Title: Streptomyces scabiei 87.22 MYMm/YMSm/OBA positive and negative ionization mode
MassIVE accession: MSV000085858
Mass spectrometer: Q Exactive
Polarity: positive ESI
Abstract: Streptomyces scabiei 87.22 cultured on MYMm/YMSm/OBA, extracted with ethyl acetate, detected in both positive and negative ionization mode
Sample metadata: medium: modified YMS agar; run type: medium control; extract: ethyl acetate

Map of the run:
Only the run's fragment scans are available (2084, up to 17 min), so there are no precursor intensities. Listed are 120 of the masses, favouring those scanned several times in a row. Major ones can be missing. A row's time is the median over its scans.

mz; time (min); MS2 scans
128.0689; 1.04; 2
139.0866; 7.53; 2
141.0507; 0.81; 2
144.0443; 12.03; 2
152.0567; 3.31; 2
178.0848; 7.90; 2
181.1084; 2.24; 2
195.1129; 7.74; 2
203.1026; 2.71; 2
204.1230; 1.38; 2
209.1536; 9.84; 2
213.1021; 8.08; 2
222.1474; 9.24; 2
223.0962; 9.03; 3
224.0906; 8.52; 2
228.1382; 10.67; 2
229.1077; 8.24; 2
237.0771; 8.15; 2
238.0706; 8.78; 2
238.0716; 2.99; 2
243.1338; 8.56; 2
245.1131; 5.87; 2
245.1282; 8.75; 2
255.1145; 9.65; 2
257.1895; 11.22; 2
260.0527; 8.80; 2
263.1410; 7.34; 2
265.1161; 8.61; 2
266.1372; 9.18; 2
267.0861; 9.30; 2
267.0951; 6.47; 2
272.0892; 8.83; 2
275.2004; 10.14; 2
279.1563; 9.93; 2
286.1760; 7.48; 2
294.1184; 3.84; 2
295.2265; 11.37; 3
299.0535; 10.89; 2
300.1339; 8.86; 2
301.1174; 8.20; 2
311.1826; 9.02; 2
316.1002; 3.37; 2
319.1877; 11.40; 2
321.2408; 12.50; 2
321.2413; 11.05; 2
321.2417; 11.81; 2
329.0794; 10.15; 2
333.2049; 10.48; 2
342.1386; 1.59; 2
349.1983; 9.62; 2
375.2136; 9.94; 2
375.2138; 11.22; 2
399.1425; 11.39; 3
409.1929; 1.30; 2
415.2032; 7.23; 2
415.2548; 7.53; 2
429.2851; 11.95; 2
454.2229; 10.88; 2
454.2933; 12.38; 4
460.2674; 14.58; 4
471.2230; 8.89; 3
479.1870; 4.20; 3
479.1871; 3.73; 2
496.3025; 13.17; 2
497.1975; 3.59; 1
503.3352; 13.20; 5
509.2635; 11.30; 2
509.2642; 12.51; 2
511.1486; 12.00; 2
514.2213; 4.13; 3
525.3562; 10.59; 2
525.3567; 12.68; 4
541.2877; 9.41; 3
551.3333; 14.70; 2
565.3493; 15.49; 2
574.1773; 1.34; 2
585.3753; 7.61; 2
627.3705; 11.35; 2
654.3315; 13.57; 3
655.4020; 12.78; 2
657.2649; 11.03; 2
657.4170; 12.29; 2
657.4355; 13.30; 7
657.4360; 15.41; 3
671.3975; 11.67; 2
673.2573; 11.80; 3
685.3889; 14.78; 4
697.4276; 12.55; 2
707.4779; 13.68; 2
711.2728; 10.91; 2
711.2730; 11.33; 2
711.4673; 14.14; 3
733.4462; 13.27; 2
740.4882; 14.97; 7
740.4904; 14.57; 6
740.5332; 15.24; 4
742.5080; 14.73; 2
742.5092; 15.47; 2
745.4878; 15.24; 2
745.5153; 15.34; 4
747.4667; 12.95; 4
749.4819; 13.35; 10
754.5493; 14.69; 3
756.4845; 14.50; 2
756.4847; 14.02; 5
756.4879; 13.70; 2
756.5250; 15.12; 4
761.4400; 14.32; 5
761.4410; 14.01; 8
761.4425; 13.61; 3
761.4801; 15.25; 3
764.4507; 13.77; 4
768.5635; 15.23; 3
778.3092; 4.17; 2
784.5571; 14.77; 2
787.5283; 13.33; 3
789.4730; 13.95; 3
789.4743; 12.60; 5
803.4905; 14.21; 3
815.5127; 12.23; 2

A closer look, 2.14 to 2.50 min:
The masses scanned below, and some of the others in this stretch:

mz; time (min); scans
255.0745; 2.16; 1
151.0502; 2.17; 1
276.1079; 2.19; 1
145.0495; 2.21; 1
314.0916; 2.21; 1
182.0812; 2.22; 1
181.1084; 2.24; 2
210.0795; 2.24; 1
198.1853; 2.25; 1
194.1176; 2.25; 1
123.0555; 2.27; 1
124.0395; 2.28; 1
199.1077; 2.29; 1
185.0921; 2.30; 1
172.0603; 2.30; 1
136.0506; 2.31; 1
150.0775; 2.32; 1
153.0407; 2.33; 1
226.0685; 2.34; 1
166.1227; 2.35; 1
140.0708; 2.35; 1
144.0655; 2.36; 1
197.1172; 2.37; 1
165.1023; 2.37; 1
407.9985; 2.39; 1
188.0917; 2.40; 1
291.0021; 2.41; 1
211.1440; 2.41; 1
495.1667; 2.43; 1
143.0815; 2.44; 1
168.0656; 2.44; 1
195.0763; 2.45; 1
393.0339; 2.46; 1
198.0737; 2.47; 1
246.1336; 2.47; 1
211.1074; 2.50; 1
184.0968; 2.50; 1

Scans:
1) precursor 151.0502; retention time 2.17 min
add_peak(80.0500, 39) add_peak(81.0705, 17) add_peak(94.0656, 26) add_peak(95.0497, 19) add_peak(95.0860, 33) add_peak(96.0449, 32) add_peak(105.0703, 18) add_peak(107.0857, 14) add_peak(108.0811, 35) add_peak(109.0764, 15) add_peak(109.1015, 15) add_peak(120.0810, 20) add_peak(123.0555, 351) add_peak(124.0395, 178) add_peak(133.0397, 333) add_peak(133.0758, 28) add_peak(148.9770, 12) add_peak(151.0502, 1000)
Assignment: C7H7N2O2+; most likely C7H6N2O2 as [M+H]+. No structure assigned. (p = 0.87).
Peak formulas, by exact mass:
  151.0502: precursor
  133.0397: C7H5N2O+ (H2O lost)
  124.0395: C6H6NO2+ (HCN lost)
  123.0555: C6H7N2O+ (CO lost)
  96.0449: C5H6NO+ (C2HNO lost)
  95.0497: C6H7O+ (CN2O lost)
  80.0500: C5H6N+ (C2HNO2 lost)

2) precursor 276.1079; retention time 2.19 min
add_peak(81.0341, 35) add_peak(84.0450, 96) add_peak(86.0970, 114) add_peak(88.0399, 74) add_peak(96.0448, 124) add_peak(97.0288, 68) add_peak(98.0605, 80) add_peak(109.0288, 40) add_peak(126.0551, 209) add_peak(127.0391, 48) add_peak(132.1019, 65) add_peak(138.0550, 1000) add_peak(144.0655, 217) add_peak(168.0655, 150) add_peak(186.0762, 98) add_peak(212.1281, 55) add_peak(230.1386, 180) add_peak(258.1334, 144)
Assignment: The ion is C11H18NO7+. (p = 0.99).
Possible structures (probability):
  CC(O)=NC1C2OCC(O2)C(O)C1OC(C)C(=O)O as [M+H]+ (0.18)
  N-Acetylmuramic Acid, CC(=O)NC1C(O)OC(CO)C(O)C1OC(C)C(=O)O as [M+H-H2O]+ (0.16)
  none of these (0.66)
Peak formulas, by exact mass:
  186.0762: C8H12NO4+ (C3H6O3 lost)
  168.0655: C8H10NO3+
  144.0655: C6H10NO3+
  138.0550: C7H8NO2+
  132.1019: C6H14NO2+
  127.0391: C6H7O3+
  126.0551: C6H8NO2+
  98.0605: C5H8NO+
  97.0288: C5H5O2+
  96.0448: C5H6NO+
  88.0399: C3H6NO2+
  86.0970: C5H12N+
  84.0450: C4H6NO+

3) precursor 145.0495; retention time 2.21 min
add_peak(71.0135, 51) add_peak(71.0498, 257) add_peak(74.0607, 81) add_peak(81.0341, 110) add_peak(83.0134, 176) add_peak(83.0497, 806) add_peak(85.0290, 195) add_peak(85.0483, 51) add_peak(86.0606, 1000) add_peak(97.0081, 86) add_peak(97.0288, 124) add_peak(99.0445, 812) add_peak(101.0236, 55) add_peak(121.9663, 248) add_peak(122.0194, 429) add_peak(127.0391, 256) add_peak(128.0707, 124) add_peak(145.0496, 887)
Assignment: The ion is C6H9O4+. (p = 1.00).
Peak formulas, by exact mass:
  145.0496: precursor
  127.0391: C6H7O3+ (H2O lost)
  101.0236: C4H5O3+ (C2H4O lost)
  99.0445: C5H7O2+ (CH2O2 lost)
  97.0288: C5H5O2+ (CH4O2 lost)
  85.0290: C4H5O2+ (C2H4O2 lost)
  83.0497: C5H7O+ (CH2O3 lost)
  83.0134: C4H3O2+ (C2H6O2 lost)
  81.0341: C5H5O+ (CH2O2 + H2O lost)
  71.0498: C4H7O+ (C2H2O3 lost)
  71.0135: C3H3O2+ (C3H6O2 lost)

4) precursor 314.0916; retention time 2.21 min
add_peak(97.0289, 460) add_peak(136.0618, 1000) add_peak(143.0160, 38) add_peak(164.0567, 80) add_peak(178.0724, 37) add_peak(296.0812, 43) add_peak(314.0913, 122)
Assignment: Neutral formula C11H15N5O4S ([M+H]+); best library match 5'-Deoxy-5'-(methylsulfinyl)adenosine, SMILES C1(n2cnc3c(N)ncnc32)OC(CS(C)=O)C(O)C1O. Class: Nucleosides, nucleotides, and analogues > 5'-deoxyribonucleosides.
Peak formulas, by exact mass:
  314.0913: precursor
  178.0724: C7H8N5O+
  164.0567: C6H6N5O+
  143.0160: C6H7O2S+
  136.0618: C5H6N5+ protonated adenine
  97.0289: C5H5O2+

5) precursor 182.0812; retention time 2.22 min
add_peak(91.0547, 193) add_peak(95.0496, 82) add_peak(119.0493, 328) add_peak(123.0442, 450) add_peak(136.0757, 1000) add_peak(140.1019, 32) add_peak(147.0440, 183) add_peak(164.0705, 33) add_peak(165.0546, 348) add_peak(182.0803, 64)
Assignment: The ion is C9H12NO3+. (p = 1.00). Likely class: Carboxylic acids and derivatives.
Peak formulas, by exact mass:
  182.0803: precursor
  165.0546: C9H9O3+ (NH3 lost)
  147.0440: C9H7O2+ (H2O + NH3 lost)
  136.0757: C8H10NO+ (CH2O2 lost)
  123.0442: C7H7O2+ (C2H5NO lost)
  119.0493: C8H7O+ (CH5NO2 lost)
  95.0496: C6H7O+ (C3H5NO2 lost)
  91.0547: C7H7+ (C2H5NO3 lost)

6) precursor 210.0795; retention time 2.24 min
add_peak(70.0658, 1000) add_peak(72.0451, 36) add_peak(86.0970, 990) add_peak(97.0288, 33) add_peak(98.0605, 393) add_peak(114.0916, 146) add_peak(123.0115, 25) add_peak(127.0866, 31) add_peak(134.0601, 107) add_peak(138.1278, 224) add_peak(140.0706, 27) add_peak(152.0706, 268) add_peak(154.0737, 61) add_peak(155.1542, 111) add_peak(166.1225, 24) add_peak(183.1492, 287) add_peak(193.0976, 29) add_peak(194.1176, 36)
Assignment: Tentative composition C7H16NO4S+. (p = 0.53).
Possible structures for C7H15NO4S [M+H]+ (probability):
  3[N-Morpholino]propane sulfonic acid, O=S(=O)(O)CCCN1CCOCC1 (0.36)
  none of these (0.64)
Peak formulas, by exact mass:
  114.0916: C6H12NO+ (CH4O3S lost)
  98.0605: C5H8NO+
  86.0970: C5H12N+
  70.0658: C4H8N+

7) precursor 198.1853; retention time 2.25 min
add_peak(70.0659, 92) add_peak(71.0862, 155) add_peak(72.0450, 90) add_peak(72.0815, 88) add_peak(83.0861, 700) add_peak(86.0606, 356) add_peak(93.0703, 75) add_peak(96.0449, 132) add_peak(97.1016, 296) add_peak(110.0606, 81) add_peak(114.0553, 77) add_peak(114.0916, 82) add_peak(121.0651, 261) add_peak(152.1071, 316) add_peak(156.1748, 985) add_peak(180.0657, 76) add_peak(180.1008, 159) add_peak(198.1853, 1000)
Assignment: C12H24NO+; most likely C12H23NO as [M+H]+. No structure assigned. (p = 0.79).
Peak formulas, by exact mass:
  198.1853: precursor
  156.1748: C10H22N+ (C2H2O lost)
  114.0916: C6H12NO+ (C6H12 lost)
  97.1016: C7H13+
  93.0703: C7H9+
  86.0606: C4H8NO+
  83.0861: C6H11+
  72.0815: C4H10N+
  72.0450: C3H6NO+
  71.0862: C5H11+
  70.0659: C4H8N+

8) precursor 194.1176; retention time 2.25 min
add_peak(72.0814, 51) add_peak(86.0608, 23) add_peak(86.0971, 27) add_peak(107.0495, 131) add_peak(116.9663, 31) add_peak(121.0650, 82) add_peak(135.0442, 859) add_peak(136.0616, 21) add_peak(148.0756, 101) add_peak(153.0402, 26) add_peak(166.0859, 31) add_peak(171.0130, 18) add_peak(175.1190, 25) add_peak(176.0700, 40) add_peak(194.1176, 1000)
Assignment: The ion is C11H16NO2+. (p = 1.00).
Possible structures (probability):
  isoproterenol, CC(C)NCC(O)c1ccc(O)c(O)c1 as [M+H-H2O]+ (0.14)
  2-phenyl-2-(propan-2-ylamino)acetic acid, CC(C)NC(C(=O)O)c1ccccc1 as [M+H]+ (0.06)
  (4-carboxyphenyl)methyl-trimethylazanium, C[N+](C)(C)Cc1ccc(C(=O)O)cc1 as [M]+ (0.05)
  2-phenyl-2-(propylamino)acetic acid, CCCNC(C(=O)O)c1ccccc1 as [M+H]+ (0.04)
  none of these (0.71)
Peak formulas, by exact mass:
  194.1176: precursor
  148.0756: C9H10NO+ (C2H6O lost)
  135.0442: C8H7O2+ (C3H9N lost)
  121.0650: C8H9O+ (C3H7NO lost)
  107.0495: C7H7O+ (C4H9NO lost)
  72.0814: C4H10N+

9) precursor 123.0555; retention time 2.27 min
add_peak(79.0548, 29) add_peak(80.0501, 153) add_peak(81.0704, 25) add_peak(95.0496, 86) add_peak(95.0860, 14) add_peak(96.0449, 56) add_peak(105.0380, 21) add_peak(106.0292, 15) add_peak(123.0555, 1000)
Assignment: Tentatively Nicotinamide, NC(=O)c1cccnc1 or a related isomer (C6H6N2O, [M+H]+). (p = 0.66). Likely class: Pyridines and derivatives.
Possible structures for C6H6N2O [M+H]+ (probability):
  Nicotinamide, NC(=O)c1cccnc1 (0.41)
  none of these (0.59)
Peak formulas, by exact mass:
  123.0555: precursor
  106.0292: C6H4NO+ (NH3 lost)
  96.0449: C5H6NO+ (HCN lost)
  80.0501: C5H6N+ (HNCO lost)

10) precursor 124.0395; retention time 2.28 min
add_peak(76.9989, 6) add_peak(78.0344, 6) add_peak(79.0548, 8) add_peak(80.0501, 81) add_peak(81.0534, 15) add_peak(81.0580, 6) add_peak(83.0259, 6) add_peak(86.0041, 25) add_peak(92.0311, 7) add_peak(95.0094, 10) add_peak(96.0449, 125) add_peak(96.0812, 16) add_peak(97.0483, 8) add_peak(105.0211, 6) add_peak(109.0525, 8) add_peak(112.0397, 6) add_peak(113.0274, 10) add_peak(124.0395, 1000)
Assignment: Tentatively nicotinic acid, O=C(O)c1cccnc1 or a related isomer (C6H5NO2, [M+H]+). (p = 0.66). Likely class: Pyridines and derivatives.
Possible structures for C6H5NO2 [M+H]+ (probability):
  nicotinic acid, O=C(O)c1cccnc1 (0.42)
  none of these (0.58)
Peak formulas, by exact mass:
  124.0395: precursor
  96.0449: C5H6NO+ (CO lost)
  80.0501: C5H6N+ (CO2 lost)
  78.0344: C5H4N+ (CH2O2 lost)

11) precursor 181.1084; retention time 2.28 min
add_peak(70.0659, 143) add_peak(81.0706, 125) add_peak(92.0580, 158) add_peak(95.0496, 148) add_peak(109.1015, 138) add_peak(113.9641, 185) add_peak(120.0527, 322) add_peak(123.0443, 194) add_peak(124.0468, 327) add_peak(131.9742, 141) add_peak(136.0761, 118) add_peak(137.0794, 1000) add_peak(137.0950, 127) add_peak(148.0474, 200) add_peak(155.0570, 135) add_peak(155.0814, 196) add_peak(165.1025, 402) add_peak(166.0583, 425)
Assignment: The ion is C8H13N4O+. This scan alone may not settle the call. Some main peaks are unassigned, so the spectrum may be mixed.

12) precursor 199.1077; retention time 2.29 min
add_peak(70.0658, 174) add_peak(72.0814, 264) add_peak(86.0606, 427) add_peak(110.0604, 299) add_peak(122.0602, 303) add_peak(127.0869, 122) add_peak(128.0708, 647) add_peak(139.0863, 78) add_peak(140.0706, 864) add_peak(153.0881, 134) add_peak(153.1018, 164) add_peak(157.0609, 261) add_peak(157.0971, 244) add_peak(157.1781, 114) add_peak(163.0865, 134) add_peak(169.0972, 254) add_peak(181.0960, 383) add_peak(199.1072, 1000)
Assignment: The ion is C9H15N2O3+. (p = 0.99).
Peak formulas, by exact mass:
  199.1072: precursor
  169.0972: C8H13N2O2+ (CH2O lost)
  163.0865: C9H11N2O+ (2 H2O lost)
  157.0971: C7H13N2O2+ (C2H2O lost)
  157.0609: C6H9N2O3+ (C3H6 lost)
  153.1018: C8H13N2O+ (CH2O2 lost)
  140.0706: C7H10NO2+ (C2H5NO lost)
  139.0863: C7H11N2O+ (C2H4O2 lost)
  128.0708: C6H10NO2+ (C3H5NO lost)
  127.0869: C6H11N2O+ (C3H4O2 lost)
  122.0602: C7H8NO+ (C2H7NO2 lost)
  110.0604: C6H8NO+ (C3H7NO2 lost)
  86.0606: C4H8NO+
  72.0814: C4H10N+
  70.0658: C4H8N+

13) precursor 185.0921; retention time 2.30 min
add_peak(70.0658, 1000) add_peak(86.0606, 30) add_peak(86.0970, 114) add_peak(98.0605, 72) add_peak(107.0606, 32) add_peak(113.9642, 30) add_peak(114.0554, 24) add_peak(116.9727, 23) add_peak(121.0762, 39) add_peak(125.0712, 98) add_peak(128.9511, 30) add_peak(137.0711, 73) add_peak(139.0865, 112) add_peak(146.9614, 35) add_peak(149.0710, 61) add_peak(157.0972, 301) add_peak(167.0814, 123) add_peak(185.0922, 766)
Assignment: C8H13N2O3+; most likely C8H12N2O3 as [M+H]+. No structure assigned. (p = 0.70).
Possible structures for C8H12N2O3 [M+H]+ (probability):
  O=C1NC(CO)C(=O)N2CCCC12 (0.17)
  none of these (0.83)
Peak formulas, by exact mass:
  185.0922: precursor
  167.0814: C8H11N2O2+ (H2O lost)
  157.0972: C7H13N2O2+ (CO lost)
  149.0710: C8H9N2O+ (2 H2O lost)
  139.0865: C7H11N2O+ (CH2O2 lost)
  137.0711: C7H9N2O+ (CH4O2 lost)
  125.0712: C6H9N2O+ (C2H4O2 lost)
  98.0605: C5H8NO+ (C3H5NO2 lost)
  86.0970: C5H12N+ (C3HNO3 lost)
  70.0658: C4H8N+

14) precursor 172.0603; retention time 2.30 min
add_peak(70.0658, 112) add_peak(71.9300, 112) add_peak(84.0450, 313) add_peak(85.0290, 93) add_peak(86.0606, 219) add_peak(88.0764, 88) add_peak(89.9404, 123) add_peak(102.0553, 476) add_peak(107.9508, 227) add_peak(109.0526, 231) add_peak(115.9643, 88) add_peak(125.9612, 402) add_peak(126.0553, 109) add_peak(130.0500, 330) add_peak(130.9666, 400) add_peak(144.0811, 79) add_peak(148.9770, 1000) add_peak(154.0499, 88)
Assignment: Tentative composition C7H10NO4+. Some main peaks are unassigned, so the spectrum may be mixed.

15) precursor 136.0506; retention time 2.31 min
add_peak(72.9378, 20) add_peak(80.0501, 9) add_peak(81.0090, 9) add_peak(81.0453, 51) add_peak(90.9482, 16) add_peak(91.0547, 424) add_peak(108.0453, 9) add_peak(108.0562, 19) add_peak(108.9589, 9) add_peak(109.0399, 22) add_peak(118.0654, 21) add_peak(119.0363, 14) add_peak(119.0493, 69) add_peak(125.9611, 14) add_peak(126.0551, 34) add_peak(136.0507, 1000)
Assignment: C6H6N3O+; most likely C6H5N3O as [M+H]+. No structure assigned.

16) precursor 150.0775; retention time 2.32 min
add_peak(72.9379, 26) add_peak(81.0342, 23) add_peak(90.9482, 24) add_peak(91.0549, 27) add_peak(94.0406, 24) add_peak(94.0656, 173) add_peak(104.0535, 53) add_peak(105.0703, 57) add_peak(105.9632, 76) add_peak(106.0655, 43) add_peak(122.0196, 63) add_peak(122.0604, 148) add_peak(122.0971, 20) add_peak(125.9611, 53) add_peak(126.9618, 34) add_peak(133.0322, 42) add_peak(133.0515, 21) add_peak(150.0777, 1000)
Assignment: Tentative composition C6H8N5+. This spectrum alone may not be enough to confirm it.

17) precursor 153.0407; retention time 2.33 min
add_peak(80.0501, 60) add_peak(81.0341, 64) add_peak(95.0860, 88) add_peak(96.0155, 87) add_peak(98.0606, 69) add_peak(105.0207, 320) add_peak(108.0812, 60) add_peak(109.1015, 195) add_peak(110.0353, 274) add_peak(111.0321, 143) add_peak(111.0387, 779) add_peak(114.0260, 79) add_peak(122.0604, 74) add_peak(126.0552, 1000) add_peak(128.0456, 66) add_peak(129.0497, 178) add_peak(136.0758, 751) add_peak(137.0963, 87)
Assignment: C5H5N4O2+; most likely C5H4N4O2 as [M+H]+. No structure assigned. Some main peaks are unassigned, so the spectrum may be mixed.

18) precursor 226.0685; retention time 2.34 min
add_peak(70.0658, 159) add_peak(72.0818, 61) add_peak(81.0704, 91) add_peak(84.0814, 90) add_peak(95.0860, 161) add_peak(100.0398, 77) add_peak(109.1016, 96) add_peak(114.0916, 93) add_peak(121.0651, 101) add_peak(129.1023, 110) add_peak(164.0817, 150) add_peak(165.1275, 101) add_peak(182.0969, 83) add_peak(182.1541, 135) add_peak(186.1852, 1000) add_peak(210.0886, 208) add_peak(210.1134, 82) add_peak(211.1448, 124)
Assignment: Tentative composition C8H13NNaO5+. Another ion of the same compound would help confirm this. Some main peaks are unassigned, so the spectrum may be mixed.

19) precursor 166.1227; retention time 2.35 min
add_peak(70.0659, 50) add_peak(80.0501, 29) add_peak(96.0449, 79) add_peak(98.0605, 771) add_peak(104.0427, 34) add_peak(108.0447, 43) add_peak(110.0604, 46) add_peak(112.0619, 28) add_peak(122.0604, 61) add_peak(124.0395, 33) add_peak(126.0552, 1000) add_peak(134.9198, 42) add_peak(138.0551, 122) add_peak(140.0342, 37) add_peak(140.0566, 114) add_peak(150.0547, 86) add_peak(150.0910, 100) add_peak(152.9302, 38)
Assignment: Tentative composition C10H16NO+. Some main peaks are unassigned, so the spectrum may be mixed.

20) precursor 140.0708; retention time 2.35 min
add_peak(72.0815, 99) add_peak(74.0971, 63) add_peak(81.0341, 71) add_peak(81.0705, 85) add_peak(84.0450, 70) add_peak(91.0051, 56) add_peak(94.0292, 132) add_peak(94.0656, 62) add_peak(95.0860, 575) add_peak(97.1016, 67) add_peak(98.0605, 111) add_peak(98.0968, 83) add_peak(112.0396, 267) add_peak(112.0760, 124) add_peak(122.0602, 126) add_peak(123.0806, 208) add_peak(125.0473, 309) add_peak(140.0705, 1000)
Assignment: The ion is C7H10NO2+. (p = 0.99).
Peak formulas, by exact mass:
  140.0705: precursor
  125.0473: C6H7NO2+•
  122.0602: C7H8NO+ (H2O lost)
  112.0760: C6H10NO+ (CO lost)
  112.0396: C5H6NO2+ (C2H4 lost)
  98.0605: C5H8NO+ (C2H2O lost)
  94.0656: C6H8N+ (CH2O2 lost)
  94.0292: C5H4NO+ (C2H6O lost)
  84.0450: C4H6NO+ (C3H4O lost)
  81.0705: C6H9+ (CHNO2 lost)
  81.0341: C5H5O+ (C2H5NO lost)

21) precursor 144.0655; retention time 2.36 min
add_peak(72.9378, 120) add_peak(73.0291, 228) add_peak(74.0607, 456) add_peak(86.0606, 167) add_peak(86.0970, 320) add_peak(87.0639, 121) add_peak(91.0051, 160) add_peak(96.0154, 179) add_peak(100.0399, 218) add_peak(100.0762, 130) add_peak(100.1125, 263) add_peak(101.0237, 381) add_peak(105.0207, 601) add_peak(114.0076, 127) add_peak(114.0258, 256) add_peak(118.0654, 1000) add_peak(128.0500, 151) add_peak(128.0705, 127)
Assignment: Tentative composition C6H10NO3+. Some main peaks are unassigned, so the spectrum may be mixed.

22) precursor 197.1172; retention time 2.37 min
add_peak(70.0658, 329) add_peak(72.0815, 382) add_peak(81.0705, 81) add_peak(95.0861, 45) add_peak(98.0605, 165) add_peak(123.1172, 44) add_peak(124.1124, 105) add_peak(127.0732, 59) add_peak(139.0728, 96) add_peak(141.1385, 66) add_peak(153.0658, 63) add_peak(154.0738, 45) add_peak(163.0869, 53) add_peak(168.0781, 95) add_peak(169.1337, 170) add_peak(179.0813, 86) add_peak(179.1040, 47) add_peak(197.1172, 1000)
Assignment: Mass differences fit C2H2O3 to 123.1172. Fragments with one fitting formula: 153.0658 C7H9N2O2+, 124.1124 C8H14N+, 123.1172 C9H15+, 95.0861 C7H11+.

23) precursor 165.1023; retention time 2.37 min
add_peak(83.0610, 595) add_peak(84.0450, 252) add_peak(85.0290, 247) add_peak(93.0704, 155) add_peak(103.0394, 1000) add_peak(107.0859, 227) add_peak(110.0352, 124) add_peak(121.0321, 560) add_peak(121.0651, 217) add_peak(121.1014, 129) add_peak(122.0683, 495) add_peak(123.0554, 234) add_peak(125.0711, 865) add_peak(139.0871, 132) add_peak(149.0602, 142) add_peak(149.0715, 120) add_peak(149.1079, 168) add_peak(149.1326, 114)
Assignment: The ion is C9H13N2O+. This scan alone may not settle the call.

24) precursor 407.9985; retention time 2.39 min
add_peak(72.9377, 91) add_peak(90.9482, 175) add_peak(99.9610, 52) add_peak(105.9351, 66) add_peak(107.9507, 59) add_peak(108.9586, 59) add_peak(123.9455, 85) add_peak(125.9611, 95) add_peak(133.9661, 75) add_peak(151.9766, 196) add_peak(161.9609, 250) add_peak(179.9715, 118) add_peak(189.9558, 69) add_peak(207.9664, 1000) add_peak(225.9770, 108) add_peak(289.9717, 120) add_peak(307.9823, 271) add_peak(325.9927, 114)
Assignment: Likely inorganic or metal-containing ion. (p = 0.80)

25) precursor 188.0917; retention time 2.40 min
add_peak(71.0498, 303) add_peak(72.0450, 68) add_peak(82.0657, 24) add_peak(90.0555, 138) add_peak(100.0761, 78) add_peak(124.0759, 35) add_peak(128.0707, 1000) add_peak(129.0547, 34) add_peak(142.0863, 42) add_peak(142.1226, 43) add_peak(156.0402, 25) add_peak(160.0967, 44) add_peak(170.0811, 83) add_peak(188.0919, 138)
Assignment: C8H14NO4+; most likely C8H13NO4 as [M+H]+. No structure assigned. (p = 0.75).
Peak formulas, by exact mass:
  188.0919: precursor
  170.0811: C8H12NO3+ (H2O lost)
  160.0967: C7H14NO3+ (CO lost)
  142.0863: C7H12NO2+ (CH2O2 lost)
  128.0707: C6H10NO2+ (C2H4O2 lost)
  100.0761: C5H10NO+ (C3H4O3 lost)
  90.0555: C3H8NO2+ (C5H6O2 lost)
  72.0450: C3H6NO+
  71.0498: C4H7O+

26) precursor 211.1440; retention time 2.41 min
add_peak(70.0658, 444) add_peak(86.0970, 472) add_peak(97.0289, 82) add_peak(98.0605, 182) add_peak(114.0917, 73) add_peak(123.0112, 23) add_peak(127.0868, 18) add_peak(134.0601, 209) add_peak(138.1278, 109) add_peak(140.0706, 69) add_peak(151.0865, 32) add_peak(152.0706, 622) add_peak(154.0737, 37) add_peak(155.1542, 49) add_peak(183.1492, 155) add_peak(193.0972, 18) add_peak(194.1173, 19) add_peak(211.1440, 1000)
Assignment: Tentatively Cyclo(proline-leucine), CC(C)CC1NC(=O)C2CCCN2C1=O or a related isomer (C11H18N2O2, [M+H]+). (p = 0.55). Likely class: Carboxylic acids and derivatives.
Possible structures for C11H18N2O2 [M+H]+ (probability):
  Cyclo(proline-leucine), CC(C)CC1NC(=O)C2CCCN2C1=O (0.35)
  none of these (0.65)
Peak formulas, by exact mass:
  211.1440: precursor
  183.1492: C10H19N2O+ (CO lost)
  155.1542: C9H19N2+ (C2O2 lost)
  152.0706: C8H10NO2+ (C3H9N lost)
  151.0865: C8H11N2O+ (C3H8O lost)
  140.0706: C7H10NO2+ (C4H9N lost)
  138.1278: C9H16N+ (C2H3NO2 lost)
  134.0601: C8H8NO+
  114.0917: C6H12NO+ (C5H7NO lost)
  98.0605: C5H8NO+
  97.0289: C5H5O2+
  86.0970: C5H12N+
  70.0658: C4H8N+

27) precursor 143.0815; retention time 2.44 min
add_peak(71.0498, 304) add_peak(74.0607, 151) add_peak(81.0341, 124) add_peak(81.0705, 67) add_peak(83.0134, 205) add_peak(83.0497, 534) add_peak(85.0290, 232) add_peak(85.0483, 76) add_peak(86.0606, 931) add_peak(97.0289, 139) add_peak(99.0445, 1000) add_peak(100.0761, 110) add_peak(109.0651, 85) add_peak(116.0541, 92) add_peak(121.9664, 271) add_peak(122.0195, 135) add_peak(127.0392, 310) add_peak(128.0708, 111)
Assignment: The ion is C6H11N2O2+. (p = 0.97).
Peak formulas, by exact mass:
  100.0761: C5H10NO+ (HNCO lost)
  99.0445: C5H7O2+ (CH4N2 lost)
  97.0289: C5H5O2+ (CH6N2 lost)
  86.0606: C4H8NO+ (C2H3NO lost)
  85.0290: C4H5O2+ (C2H6N2 lost)
  83.0497: C5H7O+ (CH4N2O lost)
  83.0134: C4H3O2+ (C2H8N2 lost)
  81.0341: C5H5O+ (CH6N2O lost)
  74.0607: C3H8NO+ (C3H3NO lost)
  71.0498: C4H7O+ (C2H4N2O lost)

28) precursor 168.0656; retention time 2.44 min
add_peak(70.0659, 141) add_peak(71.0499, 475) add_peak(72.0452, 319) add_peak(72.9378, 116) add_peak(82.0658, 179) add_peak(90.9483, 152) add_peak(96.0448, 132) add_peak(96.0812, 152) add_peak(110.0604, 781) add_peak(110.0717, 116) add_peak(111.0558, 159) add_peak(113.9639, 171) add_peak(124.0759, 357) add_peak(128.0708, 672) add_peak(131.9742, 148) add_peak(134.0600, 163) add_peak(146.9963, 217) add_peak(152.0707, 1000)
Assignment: The ion is C8H10NO3+. (p = 0.98).
Peak formulas, by exact mass:
  124.0759: C7H10NO+ (CO2 lost)
  110.0604: C6H8NO+ (C2H2O2 lost)
  96.0812: C6H10N+ (C2O3 lost)
  96.0448: C5H6NO+ (C3H4O2 lost)
  82.0658: C5H8N+ (C3H2O3 lost)
  72.0452: C3H6NO+ (C5H4O2 lost)
  71.0499: C4H7O+ (C4H3NO2 lost)
  70.0659: C4H8N+ (C4H2O3 lost)

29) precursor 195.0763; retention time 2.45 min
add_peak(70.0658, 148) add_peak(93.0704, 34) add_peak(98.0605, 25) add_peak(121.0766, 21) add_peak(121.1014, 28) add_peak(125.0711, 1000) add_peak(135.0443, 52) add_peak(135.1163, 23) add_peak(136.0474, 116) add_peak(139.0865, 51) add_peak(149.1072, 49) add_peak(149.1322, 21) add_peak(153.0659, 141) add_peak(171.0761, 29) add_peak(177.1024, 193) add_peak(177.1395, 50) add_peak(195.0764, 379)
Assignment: The ion is C9H11N2O3+. (p = 0.98).
Possible structures for C9H12N2O4 [M+H-H2O]+ (probability):
  O=C(O)CC1NC(=O)C2CCCN2C1=O (0.43)
  none of these (0.57)
Peak formulas, by exact mass:
  195.0764: precursor
  153.0659: C7H9N2O2+ (C2H2O lost)
  139.0865: C7H11N2O+ (C2O2 lost)
  135.0443: C8H7O2+ (CH4N2O lost)
  125.0711: C6H9N2O+ (C3H2O2 lost)
  70.0658: C4H8N+

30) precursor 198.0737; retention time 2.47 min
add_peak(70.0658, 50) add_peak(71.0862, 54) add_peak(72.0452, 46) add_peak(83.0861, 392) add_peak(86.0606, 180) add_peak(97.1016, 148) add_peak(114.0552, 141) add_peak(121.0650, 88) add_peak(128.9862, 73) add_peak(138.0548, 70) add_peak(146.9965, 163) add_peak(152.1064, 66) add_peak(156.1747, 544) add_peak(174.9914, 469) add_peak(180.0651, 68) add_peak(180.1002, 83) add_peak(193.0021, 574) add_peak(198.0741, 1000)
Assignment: The ion is C7H13NNaO4+. Another ion of the same compound would help confirm this.

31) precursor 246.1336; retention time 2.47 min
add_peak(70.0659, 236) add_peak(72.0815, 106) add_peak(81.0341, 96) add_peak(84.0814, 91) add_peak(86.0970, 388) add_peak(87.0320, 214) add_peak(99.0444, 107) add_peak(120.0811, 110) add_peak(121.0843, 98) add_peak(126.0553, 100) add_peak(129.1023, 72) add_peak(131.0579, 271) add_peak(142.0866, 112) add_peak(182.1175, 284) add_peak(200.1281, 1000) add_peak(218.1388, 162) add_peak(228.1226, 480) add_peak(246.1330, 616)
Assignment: The ion is C11H20NO5+. (p = 1.00). Likely class: Carboxylic acids and derivatives.
Peak formulas, by exact mass:
  246.1330: precursor
  228.1226: C11H18NO4+ (H2O lost)
  218.1388: C10H20NO4+ (CO lost)
  200.1281: C10H18NO3+ (CH2O2 lost)
  182.1175: C10H16NO2+ (CH2O2 + H2O lost)
  142.0866: C7H12NO2+
  126.0553: C6H8NO2+
  120.0811: C8H10N+
  99.0444: C5H7O2+
  86.0970: C5H12N+
  84.0814: C5H10N+
  81.0341: C5H5O+
  72.0815: C4H10N+
  70.0659: C4H8N+

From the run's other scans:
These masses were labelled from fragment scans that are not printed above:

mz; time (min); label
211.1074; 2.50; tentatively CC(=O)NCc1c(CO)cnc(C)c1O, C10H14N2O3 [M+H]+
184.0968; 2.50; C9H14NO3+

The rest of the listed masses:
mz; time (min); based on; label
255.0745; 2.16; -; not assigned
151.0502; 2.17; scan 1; probably C7H6N2O2 [M+H]+
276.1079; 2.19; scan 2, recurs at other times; C11H18NO7+ (perhaps background, or a peak's tail)
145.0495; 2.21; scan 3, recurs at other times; C6H9O4+ (perhaps background, or a peak's tail)
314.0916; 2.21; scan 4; putatively 5'-Deoxy-5'-(methylsulfinyl)adenosine, C11H15N5O4S [M+H]+
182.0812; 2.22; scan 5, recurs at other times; C9H12NO3+ (perhaps background, or a peak's tail)
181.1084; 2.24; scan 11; probably C8H13N4O+ (the spectrum may be mixed)
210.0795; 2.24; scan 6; tentatively C7H16NO4S+
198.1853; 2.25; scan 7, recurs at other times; probably C12H23NO [M+H]+ (perhaps background, or a peak's tail)
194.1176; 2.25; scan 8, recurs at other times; C11H16NO2+ (perhaps background, or a peak's tail)
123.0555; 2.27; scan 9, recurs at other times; tentatively Nicotinamide or an isomer, C6H6N2O [M+H]+ (perhaps background, or a peak's tail)
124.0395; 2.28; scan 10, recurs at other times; tentatively nicotinic acid or an isomer, C6H5NO2 [M+H]+ (perhaps background, or a peak's tail)
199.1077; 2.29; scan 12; C9H15N2O3+
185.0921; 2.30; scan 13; probably C8H12N2O3 [M+H]+
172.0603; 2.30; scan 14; tentatively C7H10NO4+ (the spectrum may be mixed)
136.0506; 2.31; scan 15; probably C6H5N3O [M+H]+
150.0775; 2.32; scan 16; tentatively C6H8N5+
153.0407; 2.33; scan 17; probably C5H4N4O2 [M+H]+ (the spectrum may be mixed)
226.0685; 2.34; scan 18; tentatively C8H13NNaO5+ (the spectrum may be mixed)
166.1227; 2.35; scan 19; tentatively C10H16NO+ (the spectrum may be mixed)
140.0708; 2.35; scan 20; C7H10NO2+
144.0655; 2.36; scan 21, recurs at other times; tentatively C6H10NO3+ (the spectrum may be mixed) (perhaps background, or a peak's tail)
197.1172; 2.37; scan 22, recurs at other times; not assigned (perhaps background, or a peak's tail)
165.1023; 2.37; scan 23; probably C9H13N2O+
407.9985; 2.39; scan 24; probably an inorganic or metal-containing ion
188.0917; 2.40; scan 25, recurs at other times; probably C8H13NO4 [M+H]+ (perhaps background, or a peak's tail)
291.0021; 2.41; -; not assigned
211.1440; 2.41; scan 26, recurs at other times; tentatively Cyclo(proline-leucine) or an isomer, C11H18N2O2 [M+H]+ (perhaps background, or a peak's tail)
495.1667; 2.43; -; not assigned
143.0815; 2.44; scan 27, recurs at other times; C6H11N2O2+ (perhaps background, or a peak's tail)
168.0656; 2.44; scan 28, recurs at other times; C8H10NO3+ (perhaps background, or a peak's tail)
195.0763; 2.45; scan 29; C9H11N2O3+
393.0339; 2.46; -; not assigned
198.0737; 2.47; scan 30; probably C7H13NNaO4+
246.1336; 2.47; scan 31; C11H20NO5+